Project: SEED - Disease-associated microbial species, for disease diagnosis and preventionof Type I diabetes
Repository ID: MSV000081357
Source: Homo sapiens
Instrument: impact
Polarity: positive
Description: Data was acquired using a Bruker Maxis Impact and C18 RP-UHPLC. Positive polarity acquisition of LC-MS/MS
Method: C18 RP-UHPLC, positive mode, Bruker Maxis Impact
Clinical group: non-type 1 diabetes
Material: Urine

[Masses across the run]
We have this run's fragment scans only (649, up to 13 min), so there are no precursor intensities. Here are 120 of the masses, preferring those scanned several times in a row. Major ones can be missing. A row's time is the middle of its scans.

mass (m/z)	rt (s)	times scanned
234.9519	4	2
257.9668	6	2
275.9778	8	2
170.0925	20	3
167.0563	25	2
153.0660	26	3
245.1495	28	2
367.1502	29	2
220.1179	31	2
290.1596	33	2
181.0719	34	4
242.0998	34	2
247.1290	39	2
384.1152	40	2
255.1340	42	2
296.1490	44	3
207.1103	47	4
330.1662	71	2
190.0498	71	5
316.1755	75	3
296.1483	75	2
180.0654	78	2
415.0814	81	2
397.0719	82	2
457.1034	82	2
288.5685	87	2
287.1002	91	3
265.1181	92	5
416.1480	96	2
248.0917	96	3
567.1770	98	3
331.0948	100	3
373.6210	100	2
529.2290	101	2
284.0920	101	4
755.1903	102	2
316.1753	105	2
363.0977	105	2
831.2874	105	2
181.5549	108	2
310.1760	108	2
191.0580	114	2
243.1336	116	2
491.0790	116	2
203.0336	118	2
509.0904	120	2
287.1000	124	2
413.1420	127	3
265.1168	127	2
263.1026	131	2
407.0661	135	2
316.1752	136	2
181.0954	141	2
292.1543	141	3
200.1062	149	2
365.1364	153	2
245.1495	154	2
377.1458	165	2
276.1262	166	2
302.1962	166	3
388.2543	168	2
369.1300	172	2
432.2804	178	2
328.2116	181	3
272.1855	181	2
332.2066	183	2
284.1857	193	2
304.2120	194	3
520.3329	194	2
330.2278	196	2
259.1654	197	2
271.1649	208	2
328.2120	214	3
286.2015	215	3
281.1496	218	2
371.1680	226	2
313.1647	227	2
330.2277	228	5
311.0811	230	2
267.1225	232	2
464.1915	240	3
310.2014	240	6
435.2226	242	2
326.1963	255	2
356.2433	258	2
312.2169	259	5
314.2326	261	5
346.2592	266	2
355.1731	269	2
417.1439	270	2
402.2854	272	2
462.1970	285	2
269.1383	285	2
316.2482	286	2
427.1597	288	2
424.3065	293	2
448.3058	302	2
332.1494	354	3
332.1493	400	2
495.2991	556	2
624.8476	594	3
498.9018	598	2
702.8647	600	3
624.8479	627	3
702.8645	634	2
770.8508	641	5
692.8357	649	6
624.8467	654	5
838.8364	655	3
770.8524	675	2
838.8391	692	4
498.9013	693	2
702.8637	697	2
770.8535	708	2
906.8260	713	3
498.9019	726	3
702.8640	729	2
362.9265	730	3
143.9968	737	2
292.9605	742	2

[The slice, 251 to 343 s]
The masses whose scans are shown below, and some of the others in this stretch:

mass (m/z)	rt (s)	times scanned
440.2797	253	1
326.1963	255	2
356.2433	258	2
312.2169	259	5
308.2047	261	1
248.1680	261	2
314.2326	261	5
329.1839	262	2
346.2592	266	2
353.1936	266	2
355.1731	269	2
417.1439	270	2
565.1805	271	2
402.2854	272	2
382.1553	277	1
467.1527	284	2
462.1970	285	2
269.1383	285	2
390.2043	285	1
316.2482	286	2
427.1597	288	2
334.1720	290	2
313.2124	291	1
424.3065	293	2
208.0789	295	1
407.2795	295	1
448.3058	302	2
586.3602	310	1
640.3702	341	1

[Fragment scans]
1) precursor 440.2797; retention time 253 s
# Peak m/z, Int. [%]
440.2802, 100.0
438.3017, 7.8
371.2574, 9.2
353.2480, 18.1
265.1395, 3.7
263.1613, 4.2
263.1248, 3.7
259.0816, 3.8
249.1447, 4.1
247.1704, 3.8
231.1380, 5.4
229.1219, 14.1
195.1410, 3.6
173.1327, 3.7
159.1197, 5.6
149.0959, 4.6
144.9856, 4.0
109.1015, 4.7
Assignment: Tentative composition C27H38NO4+. (p = 0.57).
Peak formulas, by exact mass: 109.1015: C8H13+ | 149.0959: C10H13O+ | 173.1327: C13H17+ | 229.1219: C15H17O2+ | 231.1380: C15H19O2+ | 247.1704: C16H23O2+ | 353.2480: C24H33O2+ | 371.2574: C24H35O3+ | 440.2802: C27H38NO4+ precursor

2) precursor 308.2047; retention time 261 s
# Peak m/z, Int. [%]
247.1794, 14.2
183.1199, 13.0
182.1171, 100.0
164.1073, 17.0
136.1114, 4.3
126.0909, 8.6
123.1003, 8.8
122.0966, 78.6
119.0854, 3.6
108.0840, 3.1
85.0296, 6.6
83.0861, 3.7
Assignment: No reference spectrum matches. Formula: undetermined. Low-mass fragments fit 164.1073 C10H14NO+, 122.0966 C8H12N+.

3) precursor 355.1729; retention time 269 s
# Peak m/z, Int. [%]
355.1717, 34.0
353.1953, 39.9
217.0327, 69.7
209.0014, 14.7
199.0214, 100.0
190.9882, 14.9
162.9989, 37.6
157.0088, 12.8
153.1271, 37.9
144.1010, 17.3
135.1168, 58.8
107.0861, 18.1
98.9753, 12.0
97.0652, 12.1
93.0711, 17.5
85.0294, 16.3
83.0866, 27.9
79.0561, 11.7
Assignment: Tentatively CC1CCC(C(C)C)C(OC2OC(C(=O)O)C(O)C(O)C2O)C1 or a related isomer (C16H28O7, [M+Na]+). This scan alone may not settle the call. (p = 0.51).
Peak formulas, by exact mass: 85.0294: C4H5O2+ | 97.0652: C6H9O+ | 107.0861: C8H11+ | 135.1168: C10H15+ | 153.1271: C10H17O+ | 199.0214: C6H8NaO6+ | 217.0327: C6H10NaO7+ | 355.1717: C16H28NaO7+ precursor

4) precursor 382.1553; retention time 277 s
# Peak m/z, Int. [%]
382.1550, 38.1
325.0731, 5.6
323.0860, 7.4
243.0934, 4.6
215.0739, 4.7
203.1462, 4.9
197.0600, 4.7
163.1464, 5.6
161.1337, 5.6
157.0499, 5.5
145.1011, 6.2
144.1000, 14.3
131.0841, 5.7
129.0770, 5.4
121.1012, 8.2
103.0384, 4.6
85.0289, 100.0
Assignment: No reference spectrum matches. Formula: undetermined. Low-mass fragments fit 121.1012 C9H13+, 85.0289 C4H5O2+.

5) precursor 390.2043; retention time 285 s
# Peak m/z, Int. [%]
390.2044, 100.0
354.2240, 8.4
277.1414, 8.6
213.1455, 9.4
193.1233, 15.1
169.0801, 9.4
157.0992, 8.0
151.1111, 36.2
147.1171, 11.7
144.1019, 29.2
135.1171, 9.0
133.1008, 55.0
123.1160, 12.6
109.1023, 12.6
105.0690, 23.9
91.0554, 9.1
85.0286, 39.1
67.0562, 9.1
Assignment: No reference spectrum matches. Formula: undetermined. Low-mass fragments fit 147.1171 C11H15+, 135.1171 C10H15+, 133.1008 C10H13+, 85.0286 C4H5O2+.

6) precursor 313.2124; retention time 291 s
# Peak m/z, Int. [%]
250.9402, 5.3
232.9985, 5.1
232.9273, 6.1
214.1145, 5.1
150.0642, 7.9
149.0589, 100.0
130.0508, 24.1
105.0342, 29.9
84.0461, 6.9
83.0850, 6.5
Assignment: A weak lead: FA 11:1 amide of glutamine, C16H28N2O4, [M+H]+. This scan alone may not settle the call. (p = 0.56).
Peak formulas, by exact mass: 83.0850: C6H11+ | 105.0342: C7H5O+ | 130.0508: C5H8NO3+ | 149.0589: C9H9O2+

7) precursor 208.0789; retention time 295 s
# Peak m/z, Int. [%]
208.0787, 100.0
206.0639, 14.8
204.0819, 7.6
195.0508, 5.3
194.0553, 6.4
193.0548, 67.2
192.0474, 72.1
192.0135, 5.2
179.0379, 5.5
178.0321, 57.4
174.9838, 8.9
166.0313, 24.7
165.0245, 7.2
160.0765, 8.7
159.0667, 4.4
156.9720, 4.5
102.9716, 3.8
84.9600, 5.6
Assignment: Tentative composition C11H14NOS+. The call may need more than this one scan. (p = 0.84).
Peak formulas, by exact mass: 160.0765: C10H10NO+ | 166.0313: C8H8NOS+ | 178.0321: C9H8NOS+ | 192.0474: C10H10NOS+ | 193.0548: C10H11NOS+• | 208.0787: C11H14NOS+ precursor

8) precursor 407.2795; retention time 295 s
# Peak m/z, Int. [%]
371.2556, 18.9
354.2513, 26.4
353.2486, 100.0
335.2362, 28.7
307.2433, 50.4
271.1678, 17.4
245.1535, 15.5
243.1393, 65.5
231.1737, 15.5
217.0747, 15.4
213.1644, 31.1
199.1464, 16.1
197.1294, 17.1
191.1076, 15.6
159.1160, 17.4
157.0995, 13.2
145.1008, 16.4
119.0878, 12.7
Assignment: [M+H]+ of C24H38O5; best candidate, uncertain: 3-alpha-7-beta-12-keto, CC(CCC(=O)O)C1CCC2C3C(O)CC4CC(O)CCC4(C)C3CC(=O)C12C. (p = 0.62). Class: Steroids and steroid derivatives. This scan alone may not settle the call.
Peak formulas, by exact mass: 145.1008: C11H13+ | 159.1160: C12H15+ | 191.1076: C12H15O2+ | 213.1644: C16H21+ | 231.1737: C16H23O+ | 245.1535: C16H21O2+ | 307.2433: C23H31+ | 335.2362: C24H31O+ | 353.2486: C24H33O2+
Possible structures for C24H38O5 [M+H]+ (probability): 3-alpha-7-beta-12-keto, CC(CCC(=O)O)C1CCC2C3C(O)CC4CC(O)CCC4(C)C3CC(=O)C12C, p=0.62 | CC(CCC(=O)O)C1CC(=O)C2C3CCC4CC(O)CCC4(C)C3CC(O)C12C, p=0.05 | something else, p=0.33

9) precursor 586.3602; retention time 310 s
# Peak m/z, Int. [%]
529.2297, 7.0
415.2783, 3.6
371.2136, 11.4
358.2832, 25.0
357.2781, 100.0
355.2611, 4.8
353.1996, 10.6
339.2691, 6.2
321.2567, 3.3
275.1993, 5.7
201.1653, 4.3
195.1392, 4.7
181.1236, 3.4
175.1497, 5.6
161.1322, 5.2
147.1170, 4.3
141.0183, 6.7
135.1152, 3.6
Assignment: Tentative composition C30H52NO10+. The call may need more than this one scan. (p = 0.64).
Peak formulas, by exact mass: 141.0183: C6H5O4+ | 147.1170: C11H15+ | 161.1322: C12H17+ | 357.2781: C24H37O2+
Possible structures for C30H48O10 [M+NH4]+ (probability): hyodeoxycholate 6-O-(beta-glucuronate), CC(CCC(=O)O)C1CCC2C3CC(OC4OC(C(=O)O)C(O)C(O)C4O)C4CC(O)CCC4(C)C3CCC12C, p=0.05 | CC(CCC(=O)O)C1CCC2C3C(O)CC4CC(OC5OC(C(=O)O)C(O)C(O)C5O)CCC4(C)C3CCC12C, p=0.05 | chenodeoxycholoyl-24-O-(beta-glucuronate), CC(CCC(=O)OC1OC(C(=O)O)C(O)C(O)C1O)C1CCC2C3C(O)CC4CC(O)CCC4(C)C3CCC12C, p=0.03 | something else, p=0.87

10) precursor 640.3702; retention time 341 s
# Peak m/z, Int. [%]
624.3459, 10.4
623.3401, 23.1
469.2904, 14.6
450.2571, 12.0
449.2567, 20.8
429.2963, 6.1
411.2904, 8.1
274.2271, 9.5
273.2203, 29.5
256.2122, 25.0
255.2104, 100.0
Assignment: Likely formula C33H50O11 ([M+NH4]+, ion C33H54NO11+). (p = 0.82).
Peak formulas, by exact mass: 255.2104: C19H27+ | 273.2203: C19H29O+ | 411.2904: C27H39O3+ | 623.3401: C33H51O11+
Possible structures for C33H50O11 [M+NH4]+ (probability): CC1C2C(CC3C4CCC5CC(OC6OC(C(=O)O)C(O)C(O)C6O)CCC5(C)C4CCC32C)OC12CCC(C(=O)O)CO2 (in silico), p=0.15 | something else, p=0.85

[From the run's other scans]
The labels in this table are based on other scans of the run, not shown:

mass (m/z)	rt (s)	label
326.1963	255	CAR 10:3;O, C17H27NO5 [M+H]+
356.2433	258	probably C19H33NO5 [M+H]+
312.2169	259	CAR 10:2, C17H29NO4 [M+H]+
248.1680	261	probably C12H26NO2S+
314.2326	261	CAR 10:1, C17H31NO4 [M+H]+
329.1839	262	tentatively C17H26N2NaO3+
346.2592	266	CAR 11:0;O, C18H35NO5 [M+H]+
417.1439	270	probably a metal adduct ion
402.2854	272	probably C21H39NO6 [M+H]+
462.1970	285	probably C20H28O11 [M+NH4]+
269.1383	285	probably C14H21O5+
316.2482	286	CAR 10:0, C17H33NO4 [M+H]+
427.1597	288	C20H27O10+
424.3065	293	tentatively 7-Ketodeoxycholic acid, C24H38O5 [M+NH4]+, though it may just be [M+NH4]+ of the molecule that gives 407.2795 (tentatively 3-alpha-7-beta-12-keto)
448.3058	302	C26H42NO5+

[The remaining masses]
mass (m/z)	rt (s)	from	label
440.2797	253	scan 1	tentatively C27H38NO4+
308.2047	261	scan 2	unlabelled
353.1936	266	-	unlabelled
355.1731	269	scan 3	tentatively CC1CCC(C(C)C)C(OC2OC(C(=O)O)C(O)C(O)C2O)C1 or an isomer, C16H28O7 [M+Na]+
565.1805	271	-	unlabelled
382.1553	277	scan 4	unlabelled
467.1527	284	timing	probably [M+Na]+ of the molecule that gives 462.1970 (C20H28O11)
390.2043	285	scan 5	unlabelled
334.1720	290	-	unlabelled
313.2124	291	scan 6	tentatively FA 11:1 amide of glutamine, C16H28N2O4 [M+H]+
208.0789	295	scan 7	tentatively C11H14NOS+
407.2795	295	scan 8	tentatively 3-alpha-7-beta-12-keto, C24H38O5 [M+H]+
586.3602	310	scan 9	tentatively C30H52NO10+
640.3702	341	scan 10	probably C33H50O11 [M+NH4]+

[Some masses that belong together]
- At 285 s, 2 masses probably come from one molecule, C20H28O11: 462.1970 [M+NH4]+ and 467.1527 [M+Na]+.